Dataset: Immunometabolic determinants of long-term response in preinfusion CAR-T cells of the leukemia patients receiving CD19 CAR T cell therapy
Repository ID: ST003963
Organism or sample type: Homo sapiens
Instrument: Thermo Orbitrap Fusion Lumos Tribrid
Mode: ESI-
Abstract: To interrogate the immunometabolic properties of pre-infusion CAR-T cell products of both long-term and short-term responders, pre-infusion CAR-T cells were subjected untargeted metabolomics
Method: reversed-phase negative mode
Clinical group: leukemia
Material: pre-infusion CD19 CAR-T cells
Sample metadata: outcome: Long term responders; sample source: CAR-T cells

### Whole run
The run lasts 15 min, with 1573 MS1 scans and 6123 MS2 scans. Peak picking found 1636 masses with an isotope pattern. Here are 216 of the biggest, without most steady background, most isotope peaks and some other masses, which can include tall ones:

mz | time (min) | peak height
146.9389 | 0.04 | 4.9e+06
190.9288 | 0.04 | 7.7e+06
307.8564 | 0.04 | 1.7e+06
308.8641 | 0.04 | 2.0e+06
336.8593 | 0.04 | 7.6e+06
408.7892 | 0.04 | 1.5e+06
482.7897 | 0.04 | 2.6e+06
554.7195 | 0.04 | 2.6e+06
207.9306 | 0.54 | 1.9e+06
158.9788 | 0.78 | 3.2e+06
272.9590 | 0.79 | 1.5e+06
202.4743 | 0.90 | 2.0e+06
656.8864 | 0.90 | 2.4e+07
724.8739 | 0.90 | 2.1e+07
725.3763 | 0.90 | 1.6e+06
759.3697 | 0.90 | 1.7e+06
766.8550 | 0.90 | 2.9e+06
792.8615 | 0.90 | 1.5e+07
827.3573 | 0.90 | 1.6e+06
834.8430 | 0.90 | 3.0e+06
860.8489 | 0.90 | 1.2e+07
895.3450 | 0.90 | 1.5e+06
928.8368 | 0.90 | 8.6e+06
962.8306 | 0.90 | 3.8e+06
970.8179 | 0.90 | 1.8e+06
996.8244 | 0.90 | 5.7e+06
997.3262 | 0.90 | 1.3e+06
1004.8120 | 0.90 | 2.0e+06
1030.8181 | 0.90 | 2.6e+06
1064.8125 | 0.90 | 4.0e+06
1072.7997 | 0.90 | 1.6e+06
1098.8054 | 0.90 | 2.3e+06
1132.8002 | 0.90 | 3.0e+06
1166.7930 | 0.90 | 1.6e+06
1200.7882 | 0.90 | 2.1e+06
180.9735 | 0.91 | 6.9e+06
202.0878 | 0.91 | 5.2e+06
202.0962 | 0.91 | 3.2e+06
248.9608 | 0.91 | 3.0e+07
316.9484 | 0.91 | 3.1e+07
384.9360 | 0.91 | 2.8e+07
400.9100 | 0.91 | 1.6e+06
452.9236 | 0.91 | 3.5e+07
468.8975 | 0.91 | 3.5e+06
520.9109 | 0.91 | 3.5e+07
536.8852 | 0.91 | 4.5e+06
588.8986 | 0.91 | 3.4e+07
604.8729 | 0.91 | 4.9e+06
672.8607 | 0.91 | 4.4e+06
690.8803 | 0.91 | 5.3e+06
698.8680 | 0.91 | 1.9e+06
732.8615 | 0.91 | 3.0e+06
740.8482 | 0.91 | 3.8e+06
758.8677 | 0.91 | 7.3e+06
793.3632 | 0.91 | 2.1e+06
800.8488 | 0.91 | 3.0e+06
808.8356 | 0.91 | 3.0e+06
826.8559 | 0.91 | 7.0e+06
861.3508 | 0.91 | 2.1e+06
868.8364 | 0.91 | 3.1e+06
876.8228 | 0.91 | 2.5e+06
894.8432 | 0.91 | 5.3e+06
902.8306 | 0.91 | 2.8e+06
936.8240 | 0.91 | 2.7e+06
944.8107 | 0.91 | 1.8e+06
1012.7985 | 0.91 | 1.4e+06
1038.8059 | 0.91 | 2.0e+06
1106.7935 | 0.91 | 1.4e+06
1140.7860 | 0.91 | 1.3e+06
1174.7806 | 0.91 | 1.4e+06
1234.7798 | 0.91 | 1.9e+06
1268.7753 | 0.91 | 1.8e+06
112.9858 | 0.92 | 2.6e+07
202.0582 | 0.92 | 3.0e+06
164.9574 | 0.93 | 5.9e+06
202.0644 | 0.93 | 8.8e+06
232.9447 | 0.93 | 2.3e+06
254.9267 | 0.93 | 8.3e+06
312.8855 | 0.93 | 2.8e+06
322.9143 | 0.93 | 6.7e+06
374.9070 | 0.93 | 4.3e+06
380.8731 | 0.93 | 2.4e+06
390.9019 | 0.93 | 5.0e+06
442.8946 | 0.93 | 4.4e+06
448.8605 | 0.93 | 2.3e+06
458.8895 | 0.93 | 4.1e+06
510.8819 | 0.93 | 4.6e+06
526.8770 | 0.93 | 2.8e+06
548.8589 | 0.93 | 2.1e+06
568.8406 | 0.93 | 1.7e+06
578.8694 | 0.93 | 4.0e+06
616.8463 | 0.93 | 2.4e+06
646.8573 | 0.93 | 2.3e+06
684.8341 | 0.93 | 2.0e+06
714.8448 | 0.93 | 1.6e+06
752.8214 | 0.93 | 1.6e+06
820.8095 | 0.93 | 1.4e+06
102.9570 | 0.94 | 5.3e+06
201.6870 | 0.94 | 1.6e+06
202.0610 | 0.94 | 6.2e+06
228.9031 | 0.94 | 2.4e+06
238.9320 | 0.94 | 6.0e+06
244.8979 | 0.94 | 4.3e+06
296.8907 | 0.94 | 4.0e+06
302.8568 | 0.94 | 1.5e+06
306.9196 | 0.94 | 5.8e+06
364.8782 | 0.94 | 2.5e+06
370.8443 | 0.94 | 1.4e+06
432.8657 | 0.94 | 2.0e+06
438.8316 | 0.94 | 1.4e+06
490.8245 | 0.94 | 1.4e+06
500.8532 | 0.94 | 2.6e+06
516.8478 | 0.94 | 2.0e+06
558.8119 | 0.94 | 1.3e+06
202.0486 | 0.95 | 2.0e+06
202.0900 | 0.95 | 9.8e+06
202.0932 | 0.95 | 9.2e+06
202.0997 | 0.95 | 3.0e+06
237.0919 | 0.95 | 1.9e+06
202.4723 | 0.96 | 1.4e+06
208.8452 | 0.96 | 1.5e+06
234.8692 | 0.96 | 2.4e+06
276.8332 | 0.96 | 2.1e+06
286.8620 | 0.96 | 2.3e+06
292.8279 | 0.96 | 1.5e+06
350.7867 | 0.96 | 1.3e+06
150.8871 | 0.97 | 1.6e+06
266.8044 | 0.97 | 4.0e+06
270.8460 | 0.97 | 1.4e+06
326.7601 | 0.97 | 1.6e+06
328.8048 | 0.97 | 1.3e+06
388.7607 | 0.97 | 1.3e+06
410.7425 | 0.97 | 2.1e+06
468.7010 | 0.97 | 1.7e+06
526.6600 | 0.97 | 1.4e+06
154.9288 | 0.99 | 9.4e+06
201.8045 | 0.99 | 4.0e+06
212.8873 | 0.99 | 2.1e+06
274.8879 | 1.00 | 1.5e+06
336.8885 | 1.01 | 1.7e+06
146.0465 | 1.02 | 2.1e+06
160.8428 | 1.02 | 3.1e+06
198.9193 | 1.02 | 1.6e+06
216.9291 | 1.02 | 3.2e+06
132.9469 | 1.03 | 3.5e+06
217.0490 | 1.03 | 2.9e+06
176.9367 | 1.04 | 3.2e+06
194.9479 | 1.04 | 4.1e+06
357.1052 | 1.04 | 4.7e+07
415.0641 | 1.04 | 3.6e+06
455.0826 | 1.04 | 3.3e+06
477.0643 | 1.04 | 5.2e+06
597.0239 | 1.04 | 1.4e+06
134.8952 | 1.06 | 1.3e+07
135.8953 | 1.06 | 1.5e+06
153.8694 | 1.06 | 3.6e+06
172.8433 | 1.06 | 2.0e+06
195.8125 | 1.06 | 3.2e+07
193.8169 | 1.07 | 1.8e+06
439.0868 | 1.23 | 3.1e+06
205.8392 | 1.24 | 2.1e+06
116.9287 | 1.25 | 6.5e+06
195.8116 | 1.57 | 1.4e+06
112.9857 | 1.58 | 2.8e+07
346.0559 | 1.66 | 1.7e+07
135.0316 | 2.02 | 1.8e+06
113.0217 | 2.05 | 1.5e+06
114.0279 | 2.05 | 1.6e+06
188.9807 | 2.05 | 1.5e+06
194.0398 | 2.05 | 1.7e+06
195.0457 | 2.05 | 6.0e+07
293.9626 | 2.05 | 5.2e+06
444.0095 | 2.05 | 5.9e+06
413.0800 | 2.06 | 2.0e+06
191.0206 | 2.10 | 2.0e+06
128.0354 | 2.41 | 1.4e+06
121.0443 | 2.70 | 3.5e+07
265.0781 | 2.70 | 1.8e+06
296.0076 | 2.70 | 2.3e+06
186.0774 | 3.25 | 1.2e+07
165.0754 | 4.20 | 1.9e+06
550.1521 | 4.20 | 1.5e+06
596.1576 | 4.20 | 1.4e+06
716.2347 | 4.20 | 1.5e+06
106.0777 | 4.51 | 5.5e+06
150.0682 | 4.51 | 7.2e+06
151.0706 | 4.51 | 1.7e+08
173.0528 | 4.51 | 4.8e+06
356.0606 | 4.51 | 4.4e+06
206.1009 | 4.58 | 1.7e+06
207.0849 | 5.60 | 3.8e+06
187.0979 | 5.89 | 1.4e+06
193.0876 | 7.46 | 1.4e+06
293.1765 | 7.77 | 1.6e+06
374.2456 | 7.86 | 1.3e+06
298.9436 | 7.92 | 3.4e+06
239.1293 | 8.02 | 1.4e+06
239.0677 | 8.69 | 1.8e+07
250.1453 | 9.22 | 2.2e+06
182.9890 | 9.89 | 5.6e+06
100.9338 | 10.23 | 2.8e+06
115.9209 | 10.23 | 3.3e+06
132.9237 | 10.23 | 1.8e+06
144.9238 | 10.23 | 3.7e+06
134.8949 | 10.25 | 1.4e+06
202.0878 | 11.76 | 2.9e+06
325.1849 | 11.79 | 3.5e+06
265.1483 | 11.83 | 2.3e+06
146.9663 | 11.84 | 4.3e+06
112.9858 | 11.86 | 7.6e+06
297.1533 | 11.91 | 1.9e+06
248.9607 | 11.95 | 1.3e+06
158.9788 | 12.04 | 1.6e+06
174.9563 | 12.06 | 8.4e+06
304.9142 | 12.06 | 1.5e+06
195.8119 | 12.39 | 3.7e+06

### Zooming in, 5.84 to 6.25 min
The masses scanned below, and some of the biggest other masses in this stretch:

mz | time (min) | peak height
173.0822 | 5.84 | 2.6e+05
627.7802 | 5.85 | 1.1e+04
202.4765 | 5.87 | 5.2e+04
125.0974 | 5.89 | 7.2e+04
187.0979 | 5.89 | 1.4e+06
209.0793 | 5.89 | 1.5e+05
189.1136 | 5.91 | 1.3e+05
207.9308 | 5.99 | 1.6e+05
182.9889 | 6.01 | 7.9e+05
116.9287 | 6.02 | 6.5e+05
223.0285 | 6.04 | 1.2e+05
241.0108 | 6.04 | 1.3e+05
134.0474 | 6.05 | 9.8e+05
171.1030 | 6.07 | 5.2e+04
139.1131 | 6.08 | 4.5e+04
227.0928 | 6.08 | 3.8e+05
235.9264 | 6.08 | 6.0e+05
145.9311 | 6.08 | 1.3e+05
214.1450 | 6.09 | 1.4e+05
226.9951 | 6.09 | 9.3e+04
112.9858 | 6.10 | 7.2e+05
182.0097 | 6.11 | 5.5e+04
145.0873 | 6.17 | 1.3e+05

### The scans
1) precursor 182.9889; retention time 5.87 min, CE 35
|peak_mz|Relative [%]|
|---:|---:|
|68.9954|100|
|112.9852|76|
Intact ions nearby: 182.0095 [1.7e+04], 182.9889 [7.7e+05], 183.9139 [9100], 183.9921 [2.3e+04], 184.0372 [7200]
Ion formula C3HF6O2-; adduct and structure open. Confidence 0.92. Likely class: Organooxygen compounds.
Peaks:
68.9954 = CF3-
112.9852 = C2F3O2-

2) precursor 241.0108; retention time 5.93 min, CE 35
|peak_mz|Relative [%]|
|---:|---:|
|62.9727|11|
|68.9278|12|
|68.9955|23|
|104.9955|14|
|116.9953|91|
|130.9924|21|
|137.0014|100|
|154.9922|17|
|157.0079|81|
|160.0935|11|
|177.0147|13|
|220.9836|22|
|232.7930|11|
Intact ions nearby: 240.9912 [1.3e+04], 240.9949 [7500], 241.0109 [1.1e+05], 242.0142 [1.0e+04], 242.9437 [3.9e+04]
Ion formula C6H4F7O2-; adduct and structure open. Confidence 1.00.
Peaks:
68.9955 = CF3-
104.9955 = C4F3-
116.9953 = C5F3-
137.0014 = C5HF4-
157.0079 = C5H2F5-
177.0147 = C5H3F6-

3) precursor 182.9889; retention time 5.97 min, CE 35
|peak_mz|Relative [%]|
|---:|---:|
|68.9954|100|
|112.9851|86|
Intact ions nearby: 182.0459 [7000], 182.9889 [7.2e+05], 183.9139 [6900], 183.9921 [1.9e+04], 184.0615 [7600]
Ion formula C3HF6O2-; adduct and structure open. Confidence 0.92. Likely class: Organooxygen compounds.
Peaks:
68.9954 = CF3-
112.9851 = C2F3O2-

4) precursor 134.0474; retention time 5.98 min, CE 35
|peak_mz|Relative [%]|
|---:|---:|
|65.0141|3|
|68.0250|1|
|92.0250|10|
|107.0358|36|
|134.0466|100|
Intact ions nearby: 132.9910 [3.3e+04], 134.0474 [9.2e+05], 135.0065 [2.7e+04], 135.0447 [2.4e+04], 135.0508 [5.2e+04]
[M-H]- of Adenine (C5H5N5); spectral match. Nc1ncnc2[nH]cnc12. (Organoheterocyclic compounds / Imidazopyrimidines).
Peaks:
65.0141 = C3HN2-
92.0250 = C4H2N3-
107.0358 = C4H3N4-
134.0466 = C5H4N5- (precursor)

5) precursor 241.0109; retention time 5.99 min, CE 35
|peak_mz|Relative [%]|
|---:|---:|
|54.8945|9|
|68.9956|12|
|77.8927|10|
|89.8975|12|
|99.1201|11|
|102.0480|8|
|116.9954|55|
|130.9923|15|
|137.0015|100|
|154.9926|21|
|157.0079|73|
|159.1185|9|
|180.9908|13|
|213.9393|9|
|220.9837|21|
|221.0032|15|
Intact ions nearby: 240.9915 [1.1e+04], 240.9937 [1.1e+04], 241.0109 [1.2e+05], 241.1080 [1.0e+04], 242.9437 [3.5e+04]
Ion formula C6H4F7O2-; adduct and structure open. Confidence 1.00.
Peaks:
68.9956 = CF3-
116.9954 = C5F3-
137.0015 = C5HF4-
157.0079 = C5H2F5-
221.0032 = C6H3F6O2-

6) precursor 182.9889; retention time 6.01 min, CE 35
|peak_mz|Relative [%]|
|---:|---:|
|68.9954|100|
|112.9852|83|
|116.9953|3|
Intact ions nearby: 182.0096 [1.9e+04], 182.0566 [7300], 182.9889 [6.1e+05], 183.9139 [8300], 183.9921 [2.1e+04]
Ion formula C3HF6O2-; adduct and structure open. Confidence 0.92. Likely class: Organooxygen compounds.
Peaks:
68.9954 = CF3-
112.9852 = C2F3O2-

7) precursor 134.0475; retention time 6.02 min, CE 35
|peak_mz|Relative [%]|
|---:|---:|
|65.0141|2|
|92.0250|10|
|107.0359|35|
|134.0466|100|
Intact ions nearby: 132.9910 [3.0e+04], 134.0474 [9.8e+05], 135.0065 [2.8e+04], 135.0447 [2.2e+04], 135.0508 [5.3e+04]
[M-H]- of C5H5N5: Adenine, Nc1nc[nH]c2ncnc1-2. Confidence 0.95.
Peaks:
65.0141 = C3HN2-
92.0250 = C4H2N3-
107.0359 = C4H3N4-
134.0466 = C5H4N5- (precursor)
Ranked candidates for C5H5N5 [M-H]-:
Adenine, Nc1nc[nH]c2ncnc1-2 (95%)
none of these (5%)

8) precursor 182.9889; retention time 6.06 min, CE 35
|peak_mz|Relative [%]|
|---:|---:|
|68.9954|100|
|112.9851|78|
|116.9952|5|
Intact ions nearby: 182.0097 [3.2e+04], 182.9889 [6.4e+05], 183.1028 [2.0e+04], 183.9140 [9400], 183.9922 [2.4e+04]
Ion formula C3HF6O2-; adduct and structure open. Confidence 0.92. Likely class: Organooxygen compounds.
Peaks:
68.9954 = CF3-
112.9851 = C2F3O2-

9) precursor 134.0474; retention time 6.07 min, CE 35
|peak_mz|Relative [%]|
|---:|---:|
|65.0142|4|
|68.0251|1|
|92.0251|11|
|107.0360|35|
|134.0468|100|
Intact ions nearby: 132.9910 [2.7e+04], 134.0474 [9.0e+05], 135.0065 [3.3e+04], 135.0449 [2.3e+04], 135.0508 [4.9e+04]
[M-H]- of C5H5N5: Adenine, Nc1nc[nH]c2ncnc1-2. Confidence 0.95.
Peaks:
65.0142 = C3HN2-
92.0251 = C4H2N3-
107.0360 = C4H3N4-
134.0468 = C5H4N5- (precursor)
Ranked candidates for C5H5N5 [M-H]-:
Adenine, Nc1nc[nH]c2ncnc1-2 (95%)
none of these (5%)

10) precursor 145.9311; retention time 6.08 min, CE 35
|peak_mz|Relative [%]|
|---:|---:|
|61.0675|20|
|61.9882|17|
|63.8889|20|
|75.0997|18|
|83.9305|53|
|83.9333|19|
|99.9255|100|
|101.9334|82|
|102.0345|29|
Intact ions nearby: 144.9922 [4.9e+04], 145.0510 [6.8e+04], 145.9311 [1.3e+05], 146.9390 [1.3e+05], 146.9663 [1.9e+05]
Reads as inorganic or metal-containing ion. Confidence 0.80.

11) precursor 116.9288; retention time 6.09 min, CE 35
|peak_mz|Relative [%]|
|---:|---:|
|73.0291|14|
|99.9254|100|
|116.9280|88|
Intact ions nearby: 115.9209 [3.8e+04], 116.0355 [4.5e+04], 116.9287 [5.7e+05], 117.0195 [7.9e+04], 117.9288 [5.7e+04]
Reads as inorganic or metal-containing ion. This scan alone may not settle the call. Confidence 0.78.

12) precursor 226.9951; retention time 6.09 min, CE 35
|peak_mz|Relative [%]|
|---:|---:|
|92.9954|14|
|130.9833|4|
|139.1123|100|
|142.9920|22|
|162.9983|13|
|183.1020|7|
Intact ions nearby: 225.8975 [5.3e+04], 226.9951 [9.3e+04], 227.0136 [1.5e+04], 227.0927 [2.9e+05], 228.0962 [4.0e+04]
Ion formula C5H2F7O2-; adduct and structure open. Some main peaks are unassigned, so the spectrum may be mixed. The spectrum may be mixed.

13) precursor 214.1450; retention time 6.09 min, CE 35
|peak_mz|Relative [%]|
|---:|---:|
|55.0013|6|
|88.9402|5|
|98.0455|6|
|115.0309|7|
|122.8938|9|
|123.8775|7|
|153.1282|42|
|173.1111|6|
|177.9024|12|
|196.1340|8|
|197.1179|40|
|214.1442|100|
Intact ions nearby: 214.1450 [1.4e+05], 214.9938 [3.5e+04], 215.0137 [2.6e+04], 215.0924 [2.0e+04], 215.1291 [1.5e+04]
Ion formula C11H20NO3-; adduct and structure open. This scan alone may not settle the call. Confidence 0.95.
Peaks:
153.1282 = C10H17O-
196.1340 = C11H18NO2-
197.1179 = C11H17O3-
214.1442 = C11H20NO3- (precursor)

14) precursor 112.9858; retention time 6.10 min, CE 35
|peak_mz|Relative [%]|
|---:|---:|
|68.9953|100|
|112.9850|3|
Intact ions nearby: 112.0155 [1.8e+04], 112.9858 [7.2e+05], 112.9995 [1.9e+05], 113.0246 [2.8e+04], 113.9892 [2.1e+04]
Ion formula C2F3O2-; adduct and structure open. Possibly formed in the source. Confidence 0.91.
Peaks:
68.9953 = CF3-
112.9850 = C2F3O2- (precursor)

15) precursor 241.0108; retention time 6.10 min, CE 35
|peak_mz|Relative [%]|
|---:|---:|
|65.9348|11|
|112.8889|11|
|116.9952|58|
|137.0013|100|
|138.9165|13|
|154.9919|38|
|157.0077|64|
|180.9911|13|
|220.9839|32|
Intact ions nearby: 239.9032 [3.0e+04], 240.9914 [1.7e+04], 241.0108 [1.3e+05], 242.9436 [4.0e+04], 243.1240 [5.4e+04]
Ion formula C6H4F7O2-; adduct and structure open. Confidence 1.00.
Peaks:
116.9952 = C5F3-
137.0013 = C5HF4-
154.9919 = C5F5-
157.0077 = C5H2F5-

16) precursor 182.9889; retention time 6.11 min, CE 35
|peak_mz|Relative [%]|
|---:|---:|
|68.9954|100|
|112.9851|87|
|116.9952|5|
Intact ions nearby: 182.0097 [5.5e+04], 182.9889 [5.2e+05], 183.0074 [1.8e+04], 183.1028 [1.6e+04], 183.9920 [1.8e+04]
Ion formula C3HF6O2-; adduct and structure open. Confidence 0.92. Likely class: Organooxygen compounds.
Peaks:
68.9954 = CF3-
112.9851 = C2F3O2-

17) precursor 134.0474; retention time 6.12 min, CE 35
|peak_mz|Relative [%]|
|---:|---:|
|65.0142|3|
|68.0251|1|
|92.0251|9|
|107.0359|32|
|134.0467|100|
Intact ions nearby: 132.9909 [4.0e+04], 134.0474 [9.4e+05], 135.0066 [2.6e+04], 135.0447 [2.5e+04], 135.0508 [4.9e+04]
[M-H]- of C5H5N5: Adenine, Nc1nc[nH]c2ncnc1-2. Confidence 0.95.
Peaks:
65.0142 = C3HN2-
92.0251 = C4H2N3-
107.0359 = C4H3N4-
134.0467 = C5H4N5- (precursor)
Ranked candidates for C5H5N5 [M-H]-:
Adenine, Nc1nc[nH]c2ncnc1-2 (95%)
none of these (5%)

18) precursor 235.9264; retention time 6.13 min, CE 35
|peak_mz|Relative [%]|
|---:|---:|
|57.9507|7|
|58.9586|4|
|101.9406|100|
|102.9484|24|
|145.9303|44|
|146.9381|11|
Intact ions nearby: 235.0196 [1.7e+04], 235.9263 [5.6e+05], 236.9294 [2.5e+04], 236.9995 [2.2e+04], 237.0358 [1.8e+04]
Reads as inorganic or metal-containing ion. Confidence 0.80.

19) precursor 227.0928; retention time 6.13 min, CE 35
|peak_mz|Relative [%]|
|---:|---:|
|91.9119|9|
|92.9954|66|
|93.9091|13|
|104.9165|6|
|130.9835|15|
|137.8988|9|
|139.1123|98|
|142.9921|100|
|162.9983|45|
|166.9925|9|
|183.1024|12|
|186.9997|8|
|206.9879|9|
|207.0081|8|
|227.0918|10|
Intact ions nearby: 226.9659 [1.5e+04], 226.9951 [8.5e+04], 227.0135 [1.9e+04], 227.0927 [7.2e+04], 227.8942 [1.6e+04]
Best ion formula, uncertain: C11H15O5-. The call may need more than this one scan. Some main peaks are unassigned, so the spectrum may be mixed. The spectrum may be mixed.

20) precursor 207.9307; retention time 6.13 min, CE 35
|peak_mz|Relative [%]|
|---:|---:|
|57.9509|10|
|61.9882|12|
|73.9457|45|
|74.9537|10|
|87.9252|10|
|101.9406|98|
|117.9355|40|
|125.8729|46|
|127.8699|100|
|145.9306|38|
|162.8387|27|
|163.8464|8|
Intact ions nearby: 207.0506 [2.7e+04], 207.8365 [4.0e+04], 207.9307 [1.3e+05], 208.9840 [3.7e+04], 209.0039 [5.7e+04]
Reads as inorganic or metal-containing ion. Confidence 0.80.

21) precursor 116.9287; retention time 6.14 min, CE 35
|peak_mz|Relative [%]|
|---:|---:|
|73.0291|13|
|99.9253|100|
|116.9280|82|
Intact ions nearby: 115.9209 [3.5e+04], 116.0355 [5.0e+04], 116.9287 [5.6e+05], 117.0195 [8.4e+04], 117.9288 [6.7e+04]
Reads as inorganic or metal-containing ion. This scan alone may not settle the call. Confidence 0.78.

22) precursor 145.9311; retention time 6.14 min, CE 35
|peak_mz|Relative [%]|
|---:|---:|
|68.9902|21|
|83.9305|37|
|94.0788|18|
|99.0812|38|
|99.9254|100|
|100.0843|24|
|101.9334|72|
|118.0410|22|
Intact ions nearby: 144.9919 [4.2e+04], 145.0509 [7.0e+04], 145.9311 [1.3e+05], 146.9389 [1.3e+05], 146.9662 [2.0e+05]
Reads as inorganic or metal-containing ion. Confidence 0.80.

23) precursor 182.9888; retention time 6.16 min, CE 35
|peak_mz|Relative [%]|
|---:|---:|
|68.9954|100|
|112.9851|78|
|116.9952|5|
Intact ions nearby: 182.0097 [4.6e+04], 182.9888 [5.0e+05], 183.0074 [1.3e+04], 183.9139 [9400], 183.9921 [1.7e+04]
Ion formula C3HF6O2-; adduct and structure open. Confidence 0.92. Likely class: Organooxygen compounds.
Peaks:
68.9954 = CF3-
112.9851 = C2F3O2-

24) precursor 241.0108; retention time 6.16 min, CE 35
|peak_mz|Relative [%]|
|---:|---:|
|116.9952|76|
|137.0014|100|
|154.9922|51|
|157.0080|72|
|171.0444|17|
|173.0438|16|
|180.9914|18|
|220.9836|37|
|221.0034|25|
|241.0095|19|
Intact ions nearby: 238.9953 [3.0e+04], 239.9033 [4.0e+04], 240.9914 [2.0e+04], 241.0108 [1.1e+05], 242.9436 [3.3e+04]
Ion formula C6H4F7O2-; adduct and structure open. Confidence 1.00.
Peaks:
116.9952 = C5F3-
137.0014 = C5HF4-
157.0080 = C5H2F5-
221.0034 = C6H3F6O2-
241.0095 = C6H4F7O2- (precursor)

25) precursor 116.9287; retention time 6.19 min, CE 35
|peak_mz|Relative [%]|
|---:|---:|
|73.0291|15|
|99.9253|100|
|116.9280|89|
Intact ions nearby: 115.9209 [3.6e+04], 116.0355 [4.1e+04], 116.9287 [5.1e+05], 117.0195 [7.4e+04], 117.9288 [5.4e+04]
Reads as inorganic or metal-containing ion. This scan alone may not settle the call. Confidence 0.78.

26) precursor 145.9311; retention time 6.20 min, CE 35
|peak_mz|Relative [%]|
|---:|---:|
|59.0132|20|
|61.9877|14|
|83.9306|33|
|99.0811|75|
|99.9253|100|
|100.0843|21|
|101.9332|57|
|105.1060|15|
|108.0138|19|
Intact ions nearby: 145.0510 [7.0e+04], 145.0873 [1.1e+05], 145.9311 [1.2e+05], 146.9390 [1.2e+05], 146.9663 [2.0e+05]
Reads as inorganic or metal-containing ion. Confidence 0.80.

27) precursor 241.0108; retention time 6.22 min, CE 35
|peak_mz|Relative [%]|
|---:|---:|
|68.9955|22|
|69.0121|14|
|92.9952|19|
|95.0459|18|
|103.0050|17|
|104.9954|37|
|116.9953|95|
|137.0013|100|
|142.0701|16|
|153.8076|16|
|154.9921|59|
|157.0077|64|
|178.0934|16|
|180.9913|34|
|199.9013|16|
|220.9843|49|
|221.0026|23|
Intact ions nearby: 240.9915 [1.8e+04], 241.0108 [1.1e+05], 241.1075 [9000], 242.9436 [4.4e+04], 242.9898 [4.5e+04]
Ion formula C6H4F7O2-; adduct and structure open. Confidence 1.00.
Peaks:
68.9955 = CF3-
92.9952 = C3F3-
104.9954 = C4F3-
116.9953 = C5F3-
137.0013 = C5HF4-
154.9921 = C5F5-
157.0077 = C5H2F5-
221.0026 = C6H3F6O2-

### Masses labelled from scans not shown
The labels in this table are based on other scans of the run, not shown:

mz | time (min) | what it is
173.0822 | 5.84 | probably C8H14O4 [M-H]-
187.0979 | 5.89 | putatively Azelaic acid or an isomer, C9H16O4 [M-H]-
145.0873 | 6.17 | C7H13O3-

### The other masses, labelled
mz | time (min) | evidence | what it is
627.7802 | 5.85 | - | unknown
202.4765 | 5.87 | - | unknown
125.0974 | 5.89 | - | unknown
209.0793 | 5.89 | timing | probably [M+Na-2H]- of the molecule that gives 187.0979 (putatively Azelaic acid or an isomer)
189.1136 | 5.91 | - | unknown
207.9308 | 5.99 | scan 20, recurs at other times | probably an inorganic or metal-containing ion (perhaps background, or a peak's tail)
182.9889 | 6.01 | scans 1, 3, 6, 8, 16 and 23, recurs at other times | C3HF6O2- (perhaps background, or a peak's tail)
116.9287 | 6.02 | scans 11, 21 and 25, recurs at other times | probably an inorganic or metal-containing ion (perhaps background, or a peak's tail)
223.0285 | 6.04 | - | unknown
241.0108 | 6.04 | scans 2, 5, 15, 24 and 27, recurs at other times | C6H4F7O2- (perhaps background, or a peak's tail)
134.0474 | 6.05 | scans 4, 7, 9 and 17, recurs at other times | putatively Adenine, C5H5N5 [M-H]- (perhaps background, or a peak's tail)
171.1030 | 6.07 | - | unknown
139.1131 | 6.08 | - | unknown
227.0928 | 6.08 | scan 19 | tentatively C11H15O5- (the spectrum may be mixed)
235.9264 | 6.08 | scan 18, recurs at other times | probably an inorganic or metal-containing ion (perhaps background, or a peak's tail)
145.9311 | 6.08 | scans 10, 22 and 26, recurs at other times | probably an inorganic or metal-containing ion (perhaps background, or a peak's tail)
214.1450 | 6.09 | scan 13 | probably C11H20NO3-
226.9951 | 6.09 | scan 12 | probably C5H2F7O2- (the spectrum may be mixed)
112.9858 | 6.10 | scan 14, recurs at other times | probably C2F3O2- (perhaps background, or a peak's tail)
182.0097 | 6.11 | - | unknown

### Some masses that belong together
- At 5.89 min, 2 masses probably come from one molecule, putatively Azelaic acid or an isomer (C9H16O4): 187.0979 [M-H]- and 209.0793 [M+Na-2H]-.